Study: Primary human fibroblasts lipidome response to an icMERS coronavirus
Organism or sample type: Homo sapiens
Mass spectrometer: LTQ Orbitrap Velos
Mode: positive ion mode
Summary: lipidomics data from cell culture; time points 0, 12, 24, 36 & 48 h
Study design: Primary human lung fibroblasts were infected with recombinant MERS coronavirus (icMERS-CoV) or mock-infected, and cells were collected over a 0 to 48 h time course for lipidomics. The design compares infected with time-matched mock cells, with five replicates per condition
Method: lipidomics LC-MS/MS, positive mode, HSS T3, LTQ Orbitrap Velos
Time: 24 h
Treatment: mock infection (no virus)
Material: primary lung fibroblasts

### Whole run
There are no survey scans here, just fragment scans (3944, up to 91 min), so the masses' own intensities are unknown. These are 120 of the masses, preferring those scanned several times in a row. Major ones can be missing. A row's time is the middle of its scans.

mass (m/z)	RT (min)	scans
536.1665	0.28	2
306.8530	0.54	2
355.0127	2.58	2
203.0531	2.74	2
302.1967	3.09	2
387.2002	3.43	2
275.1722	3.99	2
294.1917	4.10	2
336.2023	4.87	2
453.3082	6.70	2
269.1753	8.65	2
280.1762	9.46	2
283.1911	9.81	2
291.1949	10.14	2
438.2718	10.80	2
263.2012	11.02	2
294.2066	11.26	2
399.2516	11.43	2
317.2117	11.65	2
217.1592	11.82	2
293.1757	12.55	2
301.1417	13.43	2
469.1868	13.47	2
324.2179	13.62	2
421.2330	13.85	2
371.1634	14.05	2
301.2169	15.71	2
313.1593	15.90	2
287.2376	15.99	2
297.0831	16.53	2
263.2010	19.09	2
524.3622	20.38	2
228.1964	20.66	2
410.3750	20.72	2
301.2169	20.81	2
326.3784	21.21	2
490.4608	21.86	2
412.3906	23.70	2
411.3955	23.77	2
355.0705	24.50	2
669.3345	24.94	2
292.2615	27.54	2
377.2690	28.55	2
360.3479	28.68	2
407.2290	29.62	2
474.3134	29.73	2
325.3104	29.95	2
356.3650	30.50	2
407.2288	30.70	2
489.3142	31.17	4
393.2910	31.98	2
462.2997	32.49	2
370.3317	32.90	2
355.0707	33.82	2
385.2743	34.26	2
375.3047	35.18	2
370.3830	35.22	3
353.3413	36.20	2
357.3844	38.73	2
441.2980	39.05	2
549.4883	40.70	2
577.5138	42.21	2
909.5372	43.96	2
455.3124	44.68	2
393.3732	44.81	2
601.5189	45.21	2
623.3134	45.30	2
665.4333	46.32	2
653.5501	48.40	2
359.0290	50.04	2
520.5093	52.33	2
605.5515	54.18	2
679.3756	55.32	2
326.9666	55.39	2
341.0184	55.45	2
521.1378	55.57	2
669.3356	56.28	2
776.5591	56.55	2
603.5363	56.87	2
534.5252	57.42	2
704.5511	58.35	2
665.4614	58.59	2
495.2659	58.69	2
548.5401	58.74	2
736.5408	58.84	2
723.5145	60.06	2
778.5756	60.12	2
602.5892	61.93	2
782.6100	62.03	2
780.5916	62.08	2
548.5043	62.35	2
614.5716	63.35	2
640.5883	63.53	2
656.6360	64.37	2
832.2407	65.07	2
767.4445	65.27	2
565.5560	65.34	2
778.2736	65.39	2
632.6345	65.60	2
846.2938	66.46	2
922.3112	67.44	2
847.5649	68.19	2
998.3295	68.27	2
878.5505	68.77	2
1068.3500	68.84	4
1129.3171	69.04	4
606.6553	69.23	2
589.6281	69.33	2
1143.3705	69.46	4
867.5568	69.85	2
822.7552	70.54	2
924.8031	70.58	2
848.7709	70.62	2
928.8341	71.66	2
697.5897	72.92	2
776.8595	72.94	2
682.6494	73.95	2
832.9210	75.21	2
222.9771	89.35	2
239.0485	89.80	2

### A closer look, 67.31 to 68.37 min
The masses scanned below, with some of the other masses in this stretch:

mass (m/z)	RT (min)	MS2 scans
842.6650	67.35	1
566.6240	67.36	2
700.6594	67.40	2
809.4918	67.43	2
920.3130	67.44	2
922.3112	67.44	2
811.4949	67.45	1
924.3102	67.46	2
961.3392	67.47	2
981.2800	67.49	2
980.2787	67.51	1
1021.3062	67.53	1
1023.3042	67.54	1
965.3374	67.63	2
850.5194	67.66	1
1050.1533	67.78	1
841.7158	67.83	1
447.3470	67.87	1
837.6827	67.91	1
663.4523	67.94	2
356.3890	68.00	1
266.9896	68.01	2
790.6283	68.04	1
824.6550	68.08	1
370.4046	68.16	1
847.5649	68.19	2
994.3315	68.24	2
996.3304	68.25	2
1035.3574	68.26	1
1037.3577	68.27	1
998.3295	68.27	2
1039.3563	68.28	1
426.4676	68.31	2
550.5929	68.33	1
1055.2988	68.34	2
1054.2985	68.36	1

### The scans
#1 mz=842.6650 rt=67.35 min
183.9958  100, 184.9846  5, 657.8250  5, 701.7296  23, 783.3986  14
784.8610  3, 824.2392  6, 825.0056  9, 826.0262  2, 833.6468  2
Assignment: C48H93NO8P+; most likely C48H92NO8P as [M+H]+. No structure assigned. Estimated probability 0.77. Class: Glycerophospholipids.

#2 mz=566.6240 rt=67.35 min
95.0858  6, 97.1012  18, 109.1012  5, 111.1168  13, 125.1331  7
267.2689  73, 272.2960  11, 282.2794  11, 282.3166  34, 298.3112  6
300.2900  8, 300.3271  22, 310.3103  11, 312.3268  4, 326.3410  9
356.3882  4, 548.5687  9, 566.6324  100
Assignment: Fragments with one fitting formula: 125.1331 C9H17+, 111.1168 C8H15+, 109.1012 C8H13+, 97.1012 C7H13+, 95.0858 C7H11+. Candidate ion formulas, none certain: C38H80NO+, score 0.85. Top candidate: [M+H]+ of C38H79NO.

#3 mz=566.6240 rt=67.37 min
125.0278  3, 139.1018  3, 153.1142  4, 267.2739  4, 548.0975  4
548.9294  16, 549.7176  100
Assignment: Tentative composition C38H80NO+. This scan alone may not settle the call. Much of the strong signal is not assigned to this ion.

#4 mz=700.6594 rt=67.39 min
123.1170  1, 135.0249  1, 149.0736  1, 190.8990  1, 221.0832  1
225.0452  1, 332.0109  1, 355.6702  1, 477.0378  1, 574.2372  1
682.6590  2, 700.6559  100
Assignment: Tentative composition C44H87NNaO3+. This ion alone may not settle the call.

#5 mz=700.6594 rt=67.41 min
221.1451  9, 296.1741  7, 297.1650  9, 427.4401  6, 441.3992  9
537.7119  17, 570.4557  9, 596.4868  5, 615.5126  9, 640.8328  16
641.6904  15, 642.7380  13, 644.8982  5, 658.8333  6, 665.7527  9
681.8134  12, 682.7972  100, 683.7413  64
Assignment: Tentative composition C44H87NNaO3+. This ion alone may not settle the call.

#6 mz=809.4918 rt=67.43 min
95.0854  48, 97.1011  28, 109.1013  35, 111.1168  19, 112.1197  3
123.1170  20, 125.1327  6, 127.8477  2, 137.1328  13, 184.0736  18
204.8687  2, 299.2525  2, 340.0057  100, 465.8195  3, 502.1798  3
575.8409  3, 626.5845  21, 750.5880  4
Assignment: Fragments with one fitting formula: 123.1170 C9H15+, 111.1168 C8H15+, 109.1013 C8H13+, 97.1011 C7H13+, 95.0854 C7H11+.

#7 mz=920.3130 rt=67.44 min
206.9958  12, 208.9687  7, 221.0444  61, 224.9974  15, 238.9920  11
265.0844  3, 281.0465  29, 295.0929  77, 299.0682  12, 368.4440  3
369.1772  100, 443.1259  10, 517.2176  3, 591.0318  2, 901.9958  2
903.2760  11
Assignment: Reads as siloxane background ion. This scan alone may not settle the call. Estimated probability 0.93.

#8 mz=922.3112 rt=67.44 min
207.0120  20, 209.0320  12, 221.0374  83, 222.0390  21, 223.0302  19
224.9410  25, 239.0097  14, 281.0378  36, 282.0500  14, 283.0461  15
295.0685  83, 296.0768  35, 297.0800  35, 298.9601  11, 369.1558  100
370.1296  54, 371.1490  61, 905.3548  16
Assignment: Reads as siloxane background ion. This scan alone may not settle the call. Estimated probability 0.93.

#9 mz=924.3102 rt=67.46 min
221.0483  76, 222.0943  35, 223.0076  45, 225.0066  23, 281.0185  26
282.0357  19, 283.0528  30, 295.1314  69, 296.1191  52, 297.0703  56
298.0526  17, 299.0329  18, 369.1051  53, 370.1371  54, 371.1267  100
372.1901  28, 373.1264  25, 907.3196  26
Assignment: Reads as siloxane background ion. This scan alone may not settle the call. Estimated probability 0.93.

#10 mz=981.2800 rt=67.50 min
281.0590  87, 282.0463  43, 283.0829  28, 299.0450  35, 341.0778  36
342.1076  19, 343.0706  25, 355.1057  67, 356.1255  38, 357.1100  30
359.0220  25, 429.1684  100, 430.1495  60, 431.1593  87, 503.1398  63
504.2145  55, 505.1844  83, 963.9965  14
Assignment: Reads as siloxane background ion. This scan alone may not settle the call. Estimated probability 0.93.

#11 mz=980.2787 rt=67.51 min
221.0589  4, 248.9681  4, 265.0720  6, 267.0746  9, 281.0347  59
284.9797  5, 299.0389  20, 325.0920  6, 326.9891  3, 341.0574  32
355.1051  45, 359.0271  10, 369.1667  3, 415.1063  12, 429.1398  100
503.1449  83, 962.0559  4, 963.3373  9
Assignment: Reads as siloxane background ion. This scan alone may not settle the call. Estimated probability 0.93.

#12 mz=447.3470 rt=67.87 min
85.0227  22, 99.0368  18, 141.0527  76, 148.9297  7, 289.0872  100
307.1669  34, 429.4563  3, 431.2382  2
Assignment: Tentative composition C28H47O4+. This scan alone may not settle the call. Much of the strong signal is not assigned to this ion.

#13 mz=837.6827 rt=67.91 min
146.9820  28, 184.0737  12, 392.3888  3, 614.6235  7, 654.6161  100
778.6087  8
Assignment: Probably SM 42:1;O2, C47H95N2O6P, as [M+Na]+. Estimated probability 0.81.

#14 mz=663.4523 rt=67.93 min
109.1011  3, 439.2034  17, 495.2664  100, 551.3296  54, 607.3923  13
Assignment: [M+H]+ of Tris(2,4-di-tert-butylphenyl)phosphate (C42H63O4P); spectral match. CC(C)(C)c1ccc(OP(=O)(Oc2ccc(C(C)(C)C)cc2C(C)(C)C)Oc2ccc(C(C)(C)C)cc2C(C)(C)C)c(C(C)(C)C)c1 A positional isomer or stereoisomer could give the same spectrum.

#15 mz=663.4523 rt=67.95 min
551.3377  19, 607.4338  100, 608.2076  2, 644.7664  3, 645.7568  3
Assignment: The ion is C42H64O4P+. This scan alone may not settle the call. Much of the strong signal is not assigned to this ion.

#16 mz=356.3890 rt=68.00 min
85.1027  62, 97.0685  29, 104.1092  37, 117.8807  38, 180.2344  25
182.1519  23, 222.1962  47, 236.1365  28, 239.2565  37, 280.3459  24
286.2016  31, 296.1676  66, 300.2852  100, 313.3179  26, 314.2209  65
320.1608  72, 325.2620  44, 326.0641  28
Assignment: Tentative composition C23H50NO+. Much of the strong signal is not assigned to this ion.

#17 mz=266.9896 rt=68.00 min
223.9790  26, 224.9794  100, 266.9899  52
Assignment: Reads as inorganic or metal-containing ion. Estimated probability 0.80.

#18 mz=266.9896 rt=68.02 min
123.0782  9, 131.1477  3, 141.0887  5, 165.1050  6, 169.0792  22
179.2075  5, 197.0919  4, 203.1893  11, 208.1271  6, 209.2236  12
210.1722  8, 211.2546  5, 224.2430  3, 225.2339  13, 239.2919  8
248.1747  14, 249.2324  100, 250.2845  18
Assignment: Reads as inorganic or metal-containing ion. This scan alone may not settle the call. Estimated probability 0.78.

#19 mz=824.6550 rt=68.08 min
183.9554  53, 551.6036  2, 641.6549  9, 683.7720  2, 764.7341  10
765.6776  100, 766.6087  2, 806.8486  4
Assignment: Tentative composition C48H91NO7P+. This scan alone may not settle the call.

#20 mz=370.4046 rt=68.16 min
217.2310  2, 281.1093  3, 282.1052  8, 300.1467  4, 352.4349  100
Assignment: Tentative composition C24H52NO+. This scan alone may not settle the call. Much of the strong signal is not assigned to this ion.

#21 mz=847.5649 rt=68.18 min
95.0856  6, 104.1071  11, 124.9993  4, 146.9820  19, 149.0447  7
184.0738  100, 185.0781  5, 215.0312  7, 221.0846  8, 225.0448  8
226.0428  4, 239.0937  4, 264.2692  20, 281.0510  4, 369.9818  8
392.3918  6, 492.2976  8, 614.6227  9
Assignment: Fragments with one fitting formula: 104.1071 C5H14NO+, 95.0856 C7H11+.

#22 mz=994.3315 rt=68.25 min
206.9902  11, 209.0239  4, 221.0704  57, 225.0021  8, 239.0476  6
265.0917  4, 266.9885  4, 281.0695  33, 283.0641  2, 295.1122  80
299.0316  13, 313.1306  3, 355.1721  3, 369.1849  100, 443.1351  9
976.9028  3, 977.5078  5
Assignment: Reads as siloxane background ion. This scan alone may not settle the call. Estimated probability 0.93.

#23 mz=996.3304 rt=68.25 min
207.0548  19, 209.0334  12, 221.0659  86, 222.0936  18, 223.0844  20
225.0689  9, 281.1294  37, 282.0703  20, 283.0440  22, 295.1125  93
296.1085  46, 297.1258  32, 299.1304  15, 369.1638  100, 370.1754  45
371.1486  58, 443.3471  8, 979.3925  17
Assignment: Reads as siloxane background ion. This scan alone may not settle the call. Estimated probability 0.93.

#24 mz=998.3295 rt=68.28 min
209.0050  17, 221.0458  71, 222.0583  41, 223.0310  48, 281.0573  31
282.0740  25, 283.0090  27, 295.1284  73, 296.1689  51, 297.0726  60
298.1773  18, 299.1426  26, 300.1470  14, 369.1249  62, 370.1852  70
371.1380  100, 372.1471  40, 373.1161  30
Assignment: Reads as siloxane background ion. This scan alone may not settle the call. Estimated probability 0.93.

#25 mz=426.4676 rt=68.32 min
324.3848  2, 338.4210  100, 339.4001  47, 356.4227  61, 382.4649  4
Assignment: The ion is C28H60NO+. This scan alone may not settle the call.

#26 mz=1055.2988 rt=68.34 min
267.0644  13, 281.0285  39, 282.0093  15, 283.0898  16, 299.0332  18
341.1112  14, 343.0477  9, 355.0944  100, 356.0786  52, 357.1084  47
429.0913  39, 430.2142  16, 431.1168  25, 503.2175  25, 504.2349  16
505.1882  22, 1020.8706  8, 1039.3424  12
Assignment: Reads as siloxane background ion. This scan alone may not settle the call. Estimated probability 0.93.

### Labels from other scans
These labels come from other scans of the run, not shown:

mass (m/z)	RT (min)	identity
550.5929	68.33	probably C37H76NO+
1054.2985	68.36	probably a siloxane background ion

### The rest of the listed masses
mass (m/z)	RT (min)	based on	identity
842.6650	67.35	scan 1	probably C48H92NO8P [M+H]+
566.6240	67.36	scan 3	tentatively C38H80NO+ (the spectrum may be mixed)
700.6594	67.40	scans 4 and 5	tentatively C44H87NNaO3+
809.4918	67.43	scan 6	unlabelled
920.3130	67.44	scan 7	probably a siloxane background ion
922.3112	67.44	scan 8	probably a siloxane background ion
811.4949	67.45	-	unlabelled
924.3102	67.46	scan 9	probably a siloxane background ion
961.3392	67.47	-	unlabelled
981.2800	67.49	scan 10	probably a siloxane background ion
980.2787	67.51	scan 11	probably a siloxane background ion
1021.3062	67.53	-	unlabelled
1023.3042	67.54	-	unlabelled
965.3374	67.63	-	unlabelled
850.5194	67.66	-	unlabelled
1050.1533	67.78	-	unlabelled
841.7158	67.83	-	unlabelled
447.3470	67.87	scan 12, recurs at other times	tentatively C28H47O4+ (the spectrum may be mixed) (perhaps background, or a peak's tail)
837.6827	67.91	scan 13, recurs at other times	likely SM 42:1;O2, C47H95N2O6P [M+Na]+ (perhaps background, or a peak's tail)
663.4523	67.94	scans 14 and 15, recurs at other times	putatively Tris(2,4-di-tert-butylphenyl)phosphate, C42H63O4P [M+H]+, usually a lab contaminant (perhaps background, or a peak's tail)
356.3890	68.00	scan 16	tentatively C23H50NO+ (the spectrum may be mixed)
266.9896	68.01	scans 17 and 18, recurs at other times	probably an inorganic or metal-containing ion (perhaps background, or a peak's tail)
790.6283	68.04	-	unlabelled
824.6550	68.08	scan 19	tentatively C48H91NO7P+
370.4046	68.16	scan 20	tentatively C24H52NO+ (the spectrum may be mixed)
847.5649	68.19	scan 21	unlabelled
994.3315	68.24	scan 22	probably a siloxane background ion
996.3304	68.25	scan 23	probably a siloxane background ion
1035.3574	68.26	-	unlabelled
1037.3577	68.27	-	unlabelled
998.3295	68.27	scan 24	probably a siloxane background ion
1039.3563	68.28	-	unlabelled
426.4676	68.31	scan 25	probably C28H60NO+
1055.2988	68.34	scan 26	probably a siloxane background ion